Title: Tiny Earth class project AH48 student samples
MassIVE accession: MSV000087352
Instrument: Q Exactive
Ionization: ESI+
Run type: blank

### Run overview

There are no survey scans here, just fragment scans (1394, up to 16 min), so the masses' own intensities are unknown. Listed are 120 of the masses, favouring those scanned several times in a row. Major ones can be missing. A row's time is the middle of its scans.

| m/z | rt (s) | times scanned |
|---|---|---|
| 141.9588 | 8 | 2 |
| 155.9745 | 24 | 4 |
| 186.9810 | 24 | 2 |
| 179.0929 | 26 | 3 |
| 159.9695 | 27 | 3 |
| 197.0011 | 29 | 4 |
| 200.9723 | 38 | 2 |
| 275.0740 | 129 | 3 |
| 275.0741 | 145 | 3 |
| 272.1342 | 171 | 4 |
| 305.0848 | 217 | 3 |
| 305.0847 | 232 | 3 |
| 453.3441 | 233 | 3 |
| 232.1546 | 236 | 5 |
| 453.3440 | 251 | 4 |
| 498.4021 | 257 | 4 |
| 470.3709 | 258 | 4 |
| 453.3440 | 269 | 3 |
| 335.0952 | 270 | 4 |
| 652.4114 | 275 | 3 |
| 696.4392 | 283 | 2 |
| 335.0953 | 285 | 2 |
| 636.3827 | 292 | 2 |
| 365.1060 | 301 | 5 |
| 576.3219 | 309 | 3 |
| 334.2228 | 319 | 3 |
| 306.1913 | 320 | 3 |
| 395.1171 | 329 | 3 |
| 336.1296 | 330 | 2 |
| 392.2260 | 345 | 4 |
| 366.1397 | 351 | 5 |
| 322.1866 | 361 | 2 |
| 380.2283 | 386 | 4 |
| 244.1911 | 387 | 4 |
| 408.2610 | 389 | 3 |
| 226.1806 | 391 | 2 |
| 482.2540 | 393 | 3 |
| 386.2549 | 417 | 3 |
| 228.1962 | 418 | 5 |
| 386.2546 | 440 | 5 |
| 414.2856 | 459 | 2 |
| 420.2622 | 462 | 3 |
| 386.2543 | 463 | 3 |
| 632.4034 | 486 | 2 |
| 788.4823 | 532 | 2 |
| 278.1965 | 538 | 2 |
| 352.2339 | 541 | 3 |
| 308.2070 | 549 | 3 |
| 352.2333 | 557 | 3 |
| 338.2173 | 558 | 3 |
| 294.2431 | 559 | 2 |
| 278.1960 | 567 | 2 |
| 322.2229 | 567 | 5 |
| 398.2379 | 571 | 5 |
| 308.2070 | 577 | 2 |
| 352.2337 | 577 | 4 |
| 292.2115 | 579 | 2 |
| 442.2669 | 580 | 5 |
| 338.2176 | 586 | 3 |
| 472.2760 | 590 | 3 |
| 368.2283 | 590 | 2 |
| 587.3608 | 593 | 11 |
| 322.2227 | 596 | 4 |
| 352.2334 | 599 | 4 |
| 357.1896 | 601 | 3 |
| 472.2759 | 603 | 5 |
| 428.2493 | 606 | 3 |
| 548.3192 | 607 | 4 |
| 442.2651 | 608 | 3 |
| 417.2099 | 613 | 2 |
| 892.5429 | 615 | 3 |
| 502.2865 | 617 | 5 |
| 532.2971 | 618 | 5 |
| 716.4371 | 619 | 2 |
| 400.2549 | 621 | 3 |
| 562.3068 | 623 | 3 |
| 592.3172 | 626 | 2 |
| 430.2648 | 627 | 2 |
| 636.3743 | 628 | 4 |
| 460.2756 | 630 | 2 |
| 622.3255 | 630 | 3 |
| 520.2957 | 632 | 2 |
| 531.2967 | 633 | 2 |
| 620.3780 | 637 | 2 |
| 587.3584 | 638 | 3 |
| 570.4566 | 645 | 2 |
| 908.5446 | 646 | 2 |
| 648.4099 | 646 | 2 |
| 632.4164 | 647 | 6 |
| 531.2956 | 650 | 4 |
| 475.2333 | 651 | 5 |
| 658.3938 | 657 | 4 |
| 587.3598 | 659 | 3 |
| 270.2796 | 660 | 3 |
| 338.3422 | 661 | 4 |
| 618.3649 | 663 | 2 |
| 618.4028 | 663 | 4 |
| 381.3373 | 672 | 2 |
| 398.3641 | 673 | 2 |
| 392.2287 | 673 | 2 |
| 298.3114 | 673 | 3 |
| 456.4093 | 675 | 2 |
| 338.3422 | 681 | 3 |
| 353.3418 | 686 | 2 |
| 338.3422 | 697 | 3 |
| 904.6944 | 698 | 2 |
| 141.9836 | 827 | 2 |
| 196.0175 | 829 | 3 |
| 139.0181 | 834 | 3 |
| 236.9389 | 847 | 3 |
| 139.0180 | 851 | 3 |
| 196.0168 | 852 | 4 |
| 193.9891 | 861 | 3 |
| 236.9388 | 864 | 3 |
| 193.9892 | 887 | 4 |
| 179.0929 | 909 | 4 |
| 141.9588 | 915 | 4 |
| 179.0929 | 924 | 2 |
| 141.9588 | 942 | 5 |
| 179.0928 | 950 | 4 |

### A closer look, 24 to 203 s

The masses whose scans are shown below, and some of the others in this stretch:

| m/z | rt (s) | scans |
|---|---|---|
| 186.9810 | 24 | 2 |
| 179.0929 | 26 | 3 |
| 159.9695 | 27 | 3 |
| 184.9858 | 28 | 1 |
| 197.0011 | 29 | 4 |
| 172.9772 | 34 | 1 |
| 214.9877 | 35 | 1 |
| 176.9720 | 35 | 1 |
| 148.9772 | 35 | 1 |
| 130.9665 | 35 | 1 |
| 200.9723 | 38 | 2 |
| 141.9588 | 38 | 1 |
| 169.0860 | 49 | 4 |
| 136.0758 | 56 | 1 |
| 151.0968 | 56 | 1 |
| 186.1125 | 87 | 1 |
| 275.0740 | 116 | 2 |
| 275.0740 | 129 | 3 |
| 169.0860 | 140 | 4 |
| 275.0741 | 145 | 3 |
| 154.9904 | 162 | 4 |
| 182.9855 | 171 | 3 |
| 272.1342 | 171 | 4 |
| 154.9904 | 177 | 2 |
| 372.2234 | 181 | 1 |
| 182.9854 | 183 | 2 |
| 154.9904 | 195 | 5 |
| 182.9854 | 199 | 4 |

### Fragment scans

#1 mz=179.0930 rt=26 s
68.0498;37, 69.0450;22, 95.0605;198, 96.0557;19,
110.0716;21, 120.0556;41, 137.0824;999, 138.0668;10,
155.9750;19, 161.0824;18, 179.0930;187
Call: Ion C8H11N4O+, likely [M+H]+ of C8H10N4O; structure open.
Peak formulas, by exact mass:
95.0605 C5H7N2+ (loss of C3H4N2O)
120.0556 C6H6N3+ (loss of C2H5NO)
137.0824 C6H9N4+ (loss of C2H2O)
179.0930 C8H11N4O+ (precursor)

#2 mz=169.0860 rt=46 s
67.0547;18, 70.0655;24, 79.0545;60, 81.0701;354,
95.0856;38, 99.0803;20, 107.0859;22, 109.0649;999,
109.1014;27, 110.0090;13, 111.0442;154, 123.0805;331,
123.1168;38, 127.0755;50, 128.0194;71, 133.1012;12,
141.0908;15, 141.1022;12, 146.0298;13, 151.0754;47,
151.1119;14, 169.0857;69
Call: Ion C9H13O3+, likely [M+H]+ of C9H12O3; structure open.
Peak formulas, by exact mass:
79.0545 C6H7+ (loss of C3H6O3)
81.0701 C6H9+ (loss of C3H4O3)
109.0649 C7H9O+ (loss of C2H4O2)
111.0442 C6H7O2+ (loss of C3H6O)
123.0805 C8H11O+ (loss of CH2O2)
127.0755 C7H11O2+ (loss of C2H2O)
151.0754 C9H11O2+ (loss of H2O)
169.0857 C9H13O3+ (precursor)
Structure candidates for C9H12O3 [M+H]+, most likely first:
3-methyl-2-(3-oxobutyl)-2H-furan-5-one, CC(=O)CCC1OC(=O)C=C1C (0.22)
3,5-dimethyl-5-(2-oxopropyl)furan-2-one, CC(=O)CC1(C)C=C(C)C(=O)O1 (0.10)
CC(=O)CCC1=C(C)COC1=O (in silico) (0.05)
something else (0.63)

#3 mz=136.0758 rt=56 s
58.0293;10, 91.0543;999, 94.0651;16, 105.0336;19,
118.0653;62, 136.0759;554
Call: The ion is C8H10NO+. Class: Benzene and substituted derivatives.
Peak formulas, by exact mass:
91.0543 C7H7+ (loss of CH3NO)
118.0653 C8H8N+ (loss of H2O)
136.0759 C8H10NO+ (precursor)

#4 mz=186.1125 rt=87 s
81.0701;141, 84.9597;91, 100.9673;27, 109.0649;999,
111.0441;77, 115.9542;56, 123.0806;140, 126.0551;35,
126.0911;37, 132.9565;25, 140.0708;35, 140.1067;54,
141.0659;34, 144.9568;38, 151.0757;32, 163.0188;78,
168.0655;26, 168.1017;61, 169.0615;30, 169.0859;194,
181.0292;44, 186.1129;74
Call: The ion is C9H16NO3+.
Peak formulas, by exact mass:
81.0701 C6H9+
109.0649 C7H9O+ (loss of C2H7NO2)
111.0441 C6H7O2+ (loss of C3H9NO)
123.0806 C8H11O+ (loss of CH5NO2)
140.1067 C8H14NO+ (loss of CH2O2)
168.1017 C9H14NO2+ (loss of H2O)
169.0859 C9H13O3+ (loss of NH3)
186.1129 C9H16NO3+ (precursor)

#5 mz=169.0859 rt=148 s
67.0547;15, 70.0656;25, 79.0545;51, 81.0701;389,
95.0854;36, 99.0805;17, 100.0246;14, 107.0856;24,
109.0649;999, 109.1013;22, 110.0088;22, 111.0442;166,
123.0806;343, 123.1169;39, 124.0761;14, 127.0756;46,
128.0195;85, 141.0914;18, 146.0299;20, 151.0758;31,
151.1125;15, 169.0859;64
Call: Ion C9H13O3+, likely [M+H]+ of C9H12O3; structure open.
Peak formulas, by exact mass:
79.0545 C6H7+ (loss of C3H6O3)
81.0701 C6H9+ (loss of C3H4O3)
109.0649 C7H9O+ (loss of C2H4O2)
111.0442 C6H7O2+ (loss of C3H6O)
123.0806 C8H11O+ (loss of CH2O2)
127.0756 C7H11O2+ (loss of C2H2O)
169.0859 C9H13O3+ (precursor)
Structure candidates for C9H12O3 [M+H]+, most likely first:
3-methyl-2-(3-oxobutyl)-2H-furan-5-one, CC(=O)CCC1OC(=O)C=C1C (0.22)
3,5-dimethyl-5-(2-oxopropyl)furan-2-one, CC(=O)CC1(C)C=C(C)C(=O)O1 (0.10)
CC(=O)CCC1=C(C)COC1=O (in silico) (0.05)
something else (0.63)

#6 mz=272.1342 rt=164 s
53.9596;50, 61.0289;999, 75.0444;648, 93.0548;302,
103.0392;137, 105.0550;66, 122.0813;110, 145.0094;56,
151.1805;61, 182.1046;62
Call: Candidate ion formulas, none certain: C9H22NO8+ 0.68; C13H22NO3S+ 0.09. If C9H22NO8+: assigned product ions: 105.0550 C4H9O3+, 103.0392 C4H7O3+, 93.0548 C3H9O3+, 75.0444 C3H7O2+, 61.0289 C2H5O2+. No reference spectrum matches.

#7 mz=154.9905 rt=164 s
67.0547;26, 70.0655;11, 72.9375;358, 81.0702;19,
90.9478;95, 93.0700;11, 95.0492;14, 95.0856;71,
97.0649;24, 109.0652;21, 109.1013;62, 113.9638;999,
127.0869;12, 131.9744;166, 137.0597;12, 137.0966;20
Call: Reads as iron adduct ion (FeC4H7N2O+).

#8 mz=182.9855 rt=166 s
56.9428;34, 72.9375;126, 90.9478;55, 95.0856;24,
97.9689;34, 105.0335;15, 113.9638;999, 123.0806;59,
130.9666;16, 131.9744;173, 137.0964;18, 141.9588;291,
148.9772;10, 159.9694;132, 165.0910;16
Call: Reads as inorganic or metal-containing ion.

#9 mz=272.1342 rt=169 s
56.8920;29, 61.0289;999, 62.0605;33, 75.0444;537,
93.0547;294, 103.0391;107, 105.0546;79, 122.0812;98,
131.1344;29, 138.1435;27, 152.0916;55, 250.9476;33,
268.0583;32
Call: Candidate ion formulas, none certain: C9H22NO8+ 0.80. If C9H22NO8+: assigned ions: 152.0916 C5H14NO4+, 105.0546 C4H9O3+, 103.0391 C4H7O3+, 93.0547 C3H9O3+, 75.0444 C3H7O2+, 61.0289 C2H5O2+. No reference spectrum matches.

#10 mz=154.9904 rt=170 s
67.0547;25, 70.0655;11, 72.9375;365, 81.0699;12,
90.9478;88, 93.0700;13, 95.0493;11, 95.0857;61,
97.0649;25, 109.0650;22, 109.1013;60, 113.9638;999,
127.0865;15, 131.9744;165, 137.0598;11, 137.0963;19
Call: Reads as inorganic or metal-containing ion.

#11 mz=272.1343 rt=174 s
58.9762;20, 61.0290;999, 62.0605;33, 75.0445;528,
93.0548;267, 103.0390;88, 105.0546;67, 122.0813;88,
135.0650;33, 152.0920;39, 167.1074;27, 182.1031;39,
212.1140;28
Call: Candidate ion formulas, none certain: C9H22NO8+ 0.83. If C9H22NO8+: peaks explained: 105.0546 C4H9O3+, 103.0390 C4H7O3+, 93.0548 C3H9O3+, 75.0445 C3H7O2+, 61.0290 C2H5O2+. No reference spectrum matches.

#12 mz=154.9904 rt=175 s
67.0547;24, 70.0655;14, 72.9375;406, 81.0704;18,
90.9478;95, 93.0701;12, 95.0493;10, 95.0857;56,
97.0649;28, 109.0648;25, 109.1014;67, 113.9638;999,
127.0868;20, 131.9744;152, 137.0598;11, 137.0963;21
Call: Reads as inorganic or metal-containing ion.

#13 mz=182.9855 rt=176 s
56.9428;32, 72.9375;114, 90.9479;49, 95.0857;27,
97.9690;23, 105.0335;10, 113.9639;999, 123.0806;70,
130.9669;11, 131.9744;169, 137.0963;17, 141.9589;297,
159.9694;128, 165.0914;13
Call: Reads as inorganic or metal-containing ion.

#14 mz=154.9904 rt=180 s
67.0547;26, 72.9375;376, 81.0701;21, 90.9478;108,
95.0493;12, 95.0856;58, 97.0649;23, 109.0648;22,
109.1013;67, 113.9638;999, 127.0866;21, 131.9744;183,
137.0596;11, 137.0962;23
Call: Reads as inorganic or metal-containing ion.

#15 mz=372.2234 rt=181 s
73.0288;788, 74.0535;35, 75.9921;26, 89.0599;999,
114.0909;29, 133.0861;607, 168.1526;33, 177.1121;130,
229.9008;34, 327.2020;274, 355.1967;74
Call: Ion C15H34NO9+, likely [M+NH4]+ of C15H30O9; structure open. Class: Carboxylic acids and derivatives.
Peak formulas, by exact mass:
73.0288 C3H5O2+
89.0599 C4H9O2+
133.0861 C6H13O3+
177.1121 C8H17O4+
327.2020 C14H31O8+ (loss of CH3NO)
355.1967 C15H31O9+ (loss of NH3)
Structure candidates for C15H30O9 [M+NH4]+, most likely first:
O=COCCOCCOCCOCCOCCOCCOCCO (in silico) (0.22)
O=C(O)CCOCCOCCOCCOCCOCCOCCO (0.05)
something else (0.73)

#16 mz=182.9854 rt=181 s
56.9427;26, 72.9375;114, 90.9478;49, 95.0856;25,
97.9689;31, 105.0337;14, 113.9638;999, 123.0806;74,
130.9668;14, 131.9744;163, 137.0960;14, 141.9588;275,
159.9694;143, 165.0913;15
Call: Reads as inorganic or metal-containing ion.

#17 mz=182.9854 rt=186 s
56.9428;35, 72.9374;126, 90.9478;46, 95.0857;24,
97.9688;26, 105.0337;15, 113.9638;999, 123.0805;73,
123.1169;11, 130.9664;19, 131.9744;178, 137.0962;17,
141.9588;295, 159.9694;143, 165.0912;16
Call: Reads as inorganic or metal-containing ion.

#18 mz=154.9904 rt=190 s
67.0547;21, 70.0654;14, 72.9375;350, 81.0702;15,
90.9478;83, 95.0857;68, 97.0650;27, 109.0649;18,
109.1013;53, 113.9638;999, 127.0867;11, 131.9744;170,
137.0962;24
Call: Reads as inorganic or metal-containing ion.

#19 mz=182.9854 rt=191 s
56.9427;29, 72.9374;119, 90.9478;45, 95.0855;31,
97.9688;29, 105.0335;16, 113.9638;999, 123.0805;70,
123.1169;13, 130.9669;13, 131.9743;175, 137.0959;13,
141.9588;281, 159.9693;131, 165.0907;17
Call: Reads as inorganic or metal-containing ion.

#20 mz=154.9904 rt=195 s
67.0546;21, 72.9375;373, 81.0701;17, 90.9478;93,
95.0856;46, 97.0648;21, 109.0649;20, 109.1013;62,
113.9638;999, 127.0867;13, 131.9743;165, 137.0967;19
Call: Reads as inorganic or metal-containing ion.

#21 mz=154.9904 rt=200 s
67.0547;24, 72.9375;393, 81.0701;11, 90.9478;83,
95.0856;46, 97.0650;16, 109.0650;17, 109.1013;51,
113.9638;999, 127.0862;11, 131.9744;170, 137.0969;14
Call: Reads as inorganic or metal-containing ion.

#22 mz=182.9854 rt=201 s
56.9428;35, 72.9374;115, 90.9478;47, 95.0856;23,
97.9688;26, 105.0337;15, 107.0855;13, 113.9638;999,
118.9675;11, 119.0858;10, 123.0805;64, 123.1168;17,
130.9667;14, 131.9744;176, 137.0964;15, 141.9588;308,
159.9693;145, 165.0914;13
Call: Reads as inorganic or metal-containing ion.

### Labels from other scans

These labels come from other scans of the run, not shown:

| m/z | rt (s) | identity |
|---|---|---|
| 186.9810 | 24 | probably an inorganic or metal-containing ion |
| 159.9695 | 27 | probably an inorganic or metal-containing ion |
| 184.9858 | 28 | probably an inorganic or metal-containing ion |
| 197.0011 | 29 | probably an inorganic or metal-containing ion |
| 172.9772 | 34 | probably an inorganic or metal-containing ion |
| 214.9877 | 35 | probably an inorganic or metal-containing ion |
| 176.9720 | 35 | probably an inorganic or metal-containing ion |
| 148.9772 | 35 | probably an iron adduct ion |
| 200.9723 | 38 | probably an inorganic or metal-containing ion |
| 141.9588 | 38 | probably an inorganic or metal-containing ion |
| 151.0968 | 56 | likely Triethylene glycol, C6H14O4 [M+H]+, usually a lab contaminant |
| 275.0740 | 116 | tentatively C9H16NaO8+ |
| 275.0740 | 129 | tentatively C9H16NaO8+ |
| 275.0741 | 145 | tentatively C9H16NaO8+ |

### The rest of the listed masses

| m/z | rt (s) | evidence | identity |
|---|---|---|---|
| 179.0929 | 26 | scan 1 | probably C8H10N4O [M+H]+ |
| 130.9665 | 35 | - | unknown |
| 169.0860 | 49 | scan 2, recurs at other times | probably C9H12O3 [M+H]+ (perhaps background, or a peak's tail) |
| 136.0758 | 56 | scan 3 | C8H10NO+ |
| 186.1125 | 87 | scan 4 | C9H16NO3+ |
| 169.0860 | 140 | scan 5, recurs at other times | probably C9H12O3 [M+H]+ (perhaps background, or a peak's tail) |
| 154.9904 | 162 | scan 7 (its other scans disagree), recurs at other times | probably an iron adduct ion (perhaps background, or a peak's tail) |
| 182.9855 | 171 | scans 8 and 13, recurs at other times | probably an inorganic or metal-containing ion (perhaps background, or a peak's tail) |
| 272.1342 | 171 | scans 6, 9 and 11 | unknown |
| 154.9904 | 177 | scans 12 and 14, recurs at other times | probably an inorganic or metal-containing ion (perhaps background, or a peak's tail) |
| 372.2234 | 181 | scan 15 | probably C15H30O9 [M+NH4]+ |
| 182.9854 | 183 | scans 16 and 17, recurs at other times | probably an inorganic or metal-containing ion (perhaps background, or a peak's tail) |
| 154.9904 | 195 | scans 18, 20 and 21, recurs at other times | probably an inorganic or metal-containing ion (perhaps background, or a peak's tail) |
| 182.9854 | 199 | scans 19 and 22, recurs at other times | probably an inorganic or metal-containing ion (perhaps background, or a peak's tail) |